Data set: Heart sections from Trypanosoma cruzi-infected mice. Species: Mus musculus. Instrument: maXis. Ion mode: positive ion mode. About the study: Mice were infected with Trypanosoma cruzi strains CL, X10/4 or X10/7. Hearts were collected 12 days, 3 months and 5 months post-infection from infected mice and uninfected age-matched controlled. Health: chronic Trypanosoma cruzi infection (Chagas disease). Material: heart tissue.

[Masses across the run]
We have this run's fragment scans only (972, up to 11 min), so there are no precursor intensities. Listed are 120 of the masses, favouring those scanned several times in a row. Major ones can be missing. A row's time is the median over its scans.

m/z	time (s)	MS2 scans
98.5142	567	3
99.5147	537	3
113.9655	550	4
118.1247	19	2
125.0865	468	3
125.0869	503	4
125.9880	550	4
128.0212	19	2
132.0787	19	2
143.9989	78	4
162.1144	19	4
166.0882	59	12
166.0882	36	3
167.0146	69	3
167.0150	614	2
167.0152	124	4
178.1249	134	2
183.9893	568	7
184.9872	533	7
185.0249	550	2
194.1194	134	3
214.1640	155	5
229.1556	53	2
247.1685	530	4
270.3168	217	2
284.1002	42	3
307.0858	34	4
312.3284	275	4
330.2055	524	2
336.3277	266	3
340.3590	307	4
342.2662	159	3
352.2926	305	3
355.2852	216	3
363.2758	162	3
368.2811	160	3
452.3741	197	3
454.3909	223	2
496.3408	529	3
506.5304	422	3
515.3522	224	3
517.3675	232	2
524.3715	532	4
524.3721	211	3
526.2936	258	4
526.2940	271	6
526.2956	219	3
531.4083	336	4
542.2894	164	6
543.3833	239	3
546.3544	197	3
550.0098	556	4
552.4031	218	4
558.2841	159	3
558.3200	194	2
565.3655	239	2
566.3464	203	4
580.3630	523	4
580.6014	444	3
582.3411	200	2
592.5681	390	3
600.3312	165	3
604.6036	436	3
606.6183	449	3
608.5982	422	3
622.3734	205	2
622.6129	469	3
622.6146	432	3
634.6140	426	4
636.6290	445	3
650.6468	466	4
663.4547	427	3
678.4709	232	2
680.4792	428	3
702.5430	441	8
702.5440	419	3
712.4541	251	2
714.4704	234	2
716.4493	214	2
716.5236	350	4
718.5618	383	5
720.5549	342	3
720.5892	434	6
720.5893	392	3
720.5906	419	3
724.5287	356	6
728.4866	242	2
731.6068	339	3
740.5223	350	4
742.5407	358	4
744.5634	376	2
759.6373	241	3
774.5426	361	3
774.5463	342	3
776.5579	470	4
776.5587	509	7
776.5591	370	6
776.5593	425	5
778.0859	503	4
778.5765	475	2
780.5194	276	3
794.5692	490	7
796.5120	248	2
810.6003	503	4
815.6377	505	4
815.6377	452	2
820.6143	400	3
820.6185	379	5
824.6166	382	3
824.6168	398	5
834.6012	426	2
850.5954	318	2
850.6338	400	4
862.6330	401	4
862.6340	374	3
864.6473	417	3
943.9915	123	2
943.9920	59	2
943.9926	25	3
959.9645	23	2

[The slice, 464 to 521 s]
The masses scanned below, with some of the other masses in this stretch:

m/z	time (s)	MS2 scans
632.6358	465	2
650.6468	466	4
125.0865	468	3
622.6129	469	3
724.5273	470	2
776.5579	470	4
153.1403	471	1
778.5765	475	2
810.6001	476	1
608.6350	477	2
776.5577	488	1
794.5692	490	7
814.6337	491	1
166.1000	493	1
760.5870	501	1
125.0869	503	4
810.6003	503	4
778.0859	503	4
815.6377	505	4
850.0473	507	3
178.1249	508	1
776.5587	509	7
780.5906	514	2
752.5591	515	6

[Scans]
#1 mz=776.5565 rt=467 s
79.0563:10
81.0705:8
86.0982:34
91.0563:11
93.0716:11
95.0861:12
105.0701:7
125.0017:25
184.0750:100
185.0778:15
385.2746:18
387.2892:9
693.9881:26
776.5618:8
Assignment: Ion formula C45H79NO7P+; adduct and structure open. This scan alone may not settle the call. (p = 0.94).
Peak assignments: m/z 776.5618 precursor | m/z 387.2892 C25H39O3+ | m/z 385.2746 C25H37O3+ | m/z 105.0701 C8H9+ | m/z 95.0861 C7H11+ | m/z 81.0705 C6H9+

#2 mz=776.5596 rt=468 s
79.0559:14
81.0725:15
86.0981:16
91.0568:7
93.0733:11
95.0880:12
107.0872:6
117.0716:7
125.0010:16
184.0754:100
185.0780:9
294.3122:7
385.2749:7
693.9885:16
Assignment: Ion formula C45H79NO7P+; adduct and structure open. This scan alone may not settle the call.

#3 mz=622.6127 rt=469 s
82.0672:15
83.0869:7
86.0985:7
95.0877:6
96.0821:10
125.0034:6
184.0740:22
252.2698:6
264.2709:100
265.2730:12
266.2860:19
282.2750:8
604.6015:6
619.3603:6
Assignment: Ion formula C40H80NO3+; adduct and structure open. This scan alone may not settle the call.

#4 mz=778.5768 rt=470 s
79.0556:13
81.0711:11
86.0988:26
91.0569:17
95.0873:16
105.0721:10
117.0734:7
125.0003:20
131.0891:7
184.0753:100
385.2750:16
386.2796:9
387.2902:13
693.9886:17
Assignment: Tentative composition C45H81NO7P+. (p = 0.89). Class: Glycerophospholipids. This scan alone may not settle the call.
Peak assignments: m/z 387.2902 C25H39O3+ | m/z 386.2796 C21H41NO3P+ | m/z 385.2750 C25H37O3+

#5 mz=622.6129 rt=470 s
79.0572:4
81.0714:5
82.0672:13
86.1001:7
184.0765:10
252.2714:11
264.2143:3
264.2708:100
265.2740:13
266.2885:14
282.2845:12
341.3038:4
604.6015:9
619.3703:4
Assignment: Ion formula C40H80NO3+; adduct and structure open. This scan alone may not settle the call.

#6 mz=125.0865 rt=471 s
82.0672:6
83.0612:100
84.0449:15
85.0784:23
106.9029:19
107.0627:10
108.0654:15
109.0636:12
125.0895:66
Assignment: Not annotated.

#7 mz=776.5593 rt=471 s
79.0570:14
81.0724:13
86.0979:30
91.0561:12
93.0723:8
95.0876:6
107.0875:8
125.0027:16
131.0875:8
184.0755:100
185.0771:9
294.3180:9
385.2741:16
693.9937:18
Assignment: Ion formula C45H79NO7P+; adduct and structure open. This scan alone may not settle the call. (p = 0.94)

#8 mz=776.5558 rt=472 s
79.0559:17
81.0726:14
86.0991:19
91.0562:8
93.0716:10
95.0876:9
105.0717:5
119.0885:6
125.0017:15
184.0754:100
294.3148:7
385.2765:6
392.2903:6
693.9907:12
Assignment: Tentative composition C45H79NO7P+. This scan alone may not settle the call. (p = 0.81).
Peak assignments: m/z 392.2903 C20H43NO4P+ | m/z 294.3148 C20H40N+

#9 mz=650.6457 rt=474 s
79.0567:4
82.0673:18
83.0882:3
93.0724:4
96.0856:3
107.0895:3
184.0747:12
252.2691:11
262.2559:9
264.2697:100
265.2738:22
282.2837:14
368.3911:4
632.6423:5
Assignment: Ion C42H84NO3+, likely [M+H]+ of C42H83NO3; structure open. This scan alone may not settle the call. (p = 0.89).
Peak assignments: m/z 264.2697 C18H34N+ | m/z 252.2691 C17H34N+

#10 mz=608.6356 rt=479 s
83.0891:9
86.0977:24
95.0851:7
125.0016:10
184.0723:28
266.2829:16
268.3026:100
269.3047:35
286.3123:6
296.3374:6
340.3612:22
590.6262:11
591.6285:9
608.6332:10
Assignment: Tentative composition C40H82NO2+. This scan alone may not settle the call. Some main peaks are unassigned, so the spectrum may be mixed.

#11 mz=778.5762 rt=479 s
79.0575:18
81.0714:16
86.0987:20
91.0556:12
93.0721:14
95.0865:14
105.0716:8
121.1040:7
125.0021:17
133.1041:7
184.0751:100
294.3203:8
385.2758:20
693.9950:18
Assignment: Ion formula C45H81NO7P+; adduct and structure open. This scan alone may not settle the call. (p = 0.95).
Peak assignments: m/z 385.2758 C25H37O3+ | m/z 95.0865 C7H11+

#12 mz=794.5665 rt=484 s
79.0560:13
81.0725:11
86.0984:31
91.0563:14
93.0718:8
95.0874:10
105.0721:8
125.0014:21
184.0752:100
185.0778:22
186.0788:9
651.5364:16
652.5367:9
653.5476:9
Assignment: Ion formula C45H81NO8P+; adduct and structure open. This scan alone may not settle the call.

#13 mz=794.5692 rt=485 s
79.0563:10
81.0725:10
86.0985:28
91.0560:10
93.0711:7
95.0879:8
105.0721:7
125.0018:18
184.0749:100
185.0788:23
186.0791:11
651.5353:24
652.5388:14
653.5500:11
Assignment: Ion formula C45H81NO8P+; adduct and structure open. This scan alone may not settle the call. (p = 0.98).
Peak assignments: m/z 653.5500 C43H73O4+ loss of C2H8NO4P

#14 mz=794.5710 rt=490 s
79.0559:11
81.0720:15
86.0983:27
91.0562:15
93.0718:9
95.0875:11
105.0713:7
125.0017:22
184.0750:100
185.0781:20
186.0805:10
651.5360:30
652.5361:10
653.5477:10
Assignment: Ion formula C45H81NO8P+; adduct and structure open. This scan alone may not settle the call. (p = 0.96)

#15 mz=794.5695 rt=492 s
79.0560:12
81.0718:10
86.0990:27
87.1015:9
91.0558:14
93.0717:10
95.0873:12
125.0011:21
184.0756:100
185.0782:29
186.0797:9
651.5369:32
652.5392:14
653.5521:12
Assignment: Ion formula C45H81NO8P+; adduct and structure open. This scan alone may not settle the call.

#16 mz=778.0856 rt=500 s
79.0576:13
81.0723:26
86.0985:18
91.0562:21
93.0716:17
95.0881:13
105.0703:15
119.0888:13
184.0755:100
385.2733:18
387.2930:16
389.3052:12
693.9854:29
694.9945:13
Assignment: Small ions: 105.0703 C8H9+.

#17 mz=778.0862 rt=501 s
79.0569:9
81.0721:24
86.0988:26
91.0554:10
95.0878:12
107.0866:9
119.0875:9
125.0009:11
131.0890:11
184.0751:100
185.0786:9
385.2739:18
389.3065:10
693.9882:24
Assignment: Small ions: 107.0866 C8H11+, 91.0554 C7H7+.

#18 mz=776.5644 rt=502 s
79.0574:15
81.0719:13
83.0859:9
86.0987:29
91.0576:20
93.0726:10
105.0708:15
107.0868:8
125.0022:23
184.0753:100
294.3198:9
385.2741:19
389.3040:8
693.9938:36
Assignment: Tentative composition C45H79NO7P+.
Peak assignments: m/z 389.3040 C25H41O3+ | m/z 105.0708 C8H9+ | m/z 83.0859 C6H11+

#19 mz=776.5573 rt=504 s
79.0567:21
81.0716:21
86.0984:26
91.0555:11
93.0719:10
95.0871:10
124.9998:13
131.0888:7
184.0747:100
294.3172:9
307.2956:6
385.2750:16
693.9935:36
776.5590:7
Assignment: Ion formula C45H79NO7P+; adduct and structure open. This scan alone may not settle the call. (p = 0.94).
Peak assignments: m/z 776.5590 precursor | m/z 385.2750 C25H37O3+ | m/z 294.3172 C20H40N+

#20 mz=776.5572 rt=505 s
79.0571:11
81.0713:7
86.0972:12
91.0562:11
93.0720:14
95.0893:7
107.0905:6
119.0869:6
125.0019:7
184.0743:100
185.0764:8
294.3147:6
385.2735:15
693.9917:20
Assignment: Ion formula C45H79NO7P+; adduct and structure open. This scan alone may not settle the call. (p = 0.96).
Peak assignments: m/z 294.3147 C20H40N+ | m/z 86.0972 C5H12N+

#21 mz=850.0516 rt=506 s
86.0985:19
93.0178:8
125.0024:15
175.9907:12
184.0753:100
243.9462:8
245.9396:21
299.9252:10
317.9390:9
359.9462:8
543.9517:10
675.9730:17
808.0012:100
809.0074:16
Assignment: Neutral losses: C3H6 to 808.0012.

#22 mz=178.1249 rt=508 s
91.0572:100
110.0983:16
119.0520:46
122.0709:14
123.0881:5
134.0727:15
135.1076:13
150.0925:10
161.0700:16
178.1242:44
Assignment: Neutral losses: C2H4 to 150.0925, C3H9N to 119.0520. Small ions: 150.0925 C9H12NO+. Tentative formulas, best first: C8H20NOS+ 0.22.

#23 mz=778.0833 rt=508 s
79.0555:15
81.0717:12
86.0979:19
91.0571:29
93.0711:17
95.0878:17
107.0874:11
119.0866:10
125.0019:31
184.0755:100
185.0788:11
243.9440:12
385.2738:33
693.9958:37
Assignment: Small ions: 119.0866 C9H11+.

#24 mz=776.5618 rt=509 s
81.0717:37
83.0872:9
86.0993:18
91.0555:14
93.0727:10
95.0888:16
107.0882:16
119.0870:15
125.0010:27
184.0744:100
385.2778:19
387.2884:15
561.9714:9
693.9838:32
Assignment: Ion formula C45H79NO7P+; adduct and structure open. This scan alone may not settle the call.

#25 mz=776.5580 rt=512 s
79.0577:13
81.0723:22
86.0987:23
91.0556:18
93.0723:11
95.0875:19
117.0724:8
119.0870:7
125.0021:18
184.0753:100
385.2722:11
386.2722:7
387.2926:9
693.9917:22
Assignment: Ion formula C45H79NO7P+; adduct and structure open. This scan alone may not settle the call. (p = 0.95)

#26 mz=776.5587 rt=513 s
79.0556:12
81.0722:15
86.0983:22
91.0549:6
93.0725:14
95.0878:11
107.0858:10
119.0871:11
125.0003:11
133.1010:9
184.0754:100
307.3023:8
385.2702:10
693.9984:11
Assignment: Tentative composition C45H79NO7P+.
Peak assignments: m/z 385.2702 C18H42O6P+ | m/z 133.1010 C10H13+ | m/z 107.0858 C8H11+ | m/z 91.0549 C7H7+

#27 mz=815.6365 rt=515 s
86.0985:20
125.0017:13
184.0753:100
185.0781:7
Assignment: Likely the lipid PC 38:2 (C46H88NO8P, [M+H]+). The selected precursor is its M+1 isotope peak. (p = 0.76)

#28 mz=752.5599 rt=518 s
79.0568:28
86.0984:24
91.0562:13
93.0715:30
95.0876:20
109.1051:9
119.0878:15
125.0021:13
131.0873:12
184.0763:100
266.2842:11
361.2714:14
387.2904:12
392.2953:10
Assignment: Tentative composition C43H79NO7P+.

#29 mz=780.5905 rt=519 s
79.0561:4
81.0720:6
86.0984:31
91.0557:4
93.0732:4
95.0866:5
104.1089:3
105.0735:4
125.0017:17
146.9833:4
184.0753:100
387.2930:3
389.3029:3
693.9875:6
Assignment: Ion C45H83NO7P+, likely [M+H]+ of C45H82NO7P; structure open. (p = 0.81).
Peak assignments: m/z 146.9833 C4H4O4P+ | m/z 95.0866 C7H11+

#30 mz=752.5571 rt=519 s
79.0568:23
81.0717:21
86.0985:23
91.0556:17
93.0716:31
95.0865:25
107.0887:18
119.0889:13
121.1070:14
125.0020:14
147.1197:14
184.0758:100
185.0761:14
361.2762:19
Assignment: Tentative composition C43H79NO7P+. (p = 0.80). Class: Glycerophospholipids.
Peak assignments: m/z 95.0865 C7H11+

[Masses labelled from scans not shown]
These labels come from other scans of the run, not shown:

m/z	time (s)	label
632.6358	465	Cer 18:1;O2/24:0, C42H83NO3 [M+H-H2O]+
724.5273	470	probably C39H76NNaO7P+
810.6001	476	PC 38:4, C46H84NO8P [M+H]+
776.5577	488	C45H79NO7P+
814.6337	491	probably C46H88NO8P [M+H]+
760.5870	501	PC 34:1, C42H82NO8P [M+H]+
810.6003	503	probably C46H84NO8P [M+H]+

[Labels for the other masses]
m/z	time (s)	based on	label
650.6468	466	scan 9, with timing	probably [M+H]+ of the molecule that gives 632.6358 (Cer 18:1;O2/24:0)
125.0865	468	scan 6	not assigned
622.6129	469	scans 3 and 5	probably C40H80NO3+
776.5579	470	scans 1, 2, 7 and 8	probably C45H79NO7P+
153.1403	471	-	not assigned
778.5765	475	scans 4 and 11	tentatively C45H81NO7P+
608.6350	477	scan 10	tentatively C40H82NO2+ (the spectrum may be mixed)
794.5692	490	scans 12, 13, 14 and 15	probably C45H81NO8P+
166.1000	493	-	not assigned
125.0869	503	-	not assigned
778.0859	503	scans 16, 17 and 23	not assigned
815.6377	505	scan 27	perhaps an isotope peak of C46H89NO8P+
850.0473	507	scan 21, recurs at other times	not assigned (perhaps background, or a peak's tail)
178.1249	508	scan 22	not assigned
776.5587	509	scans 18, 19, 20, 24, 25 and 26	tentatively C45H79NO7P+
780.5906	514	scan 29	probably C45H82NO7P [M+H]+
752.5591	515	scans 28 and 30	tentatively C43H79NO7P+

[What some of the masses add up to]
- At 465 s, 2 masses probably come from one molecule, Cer 18:1;O2/24:0 (C42H83NO3): 632.6358 [M+H-H2O]+ and 650.6468 [M+H]+.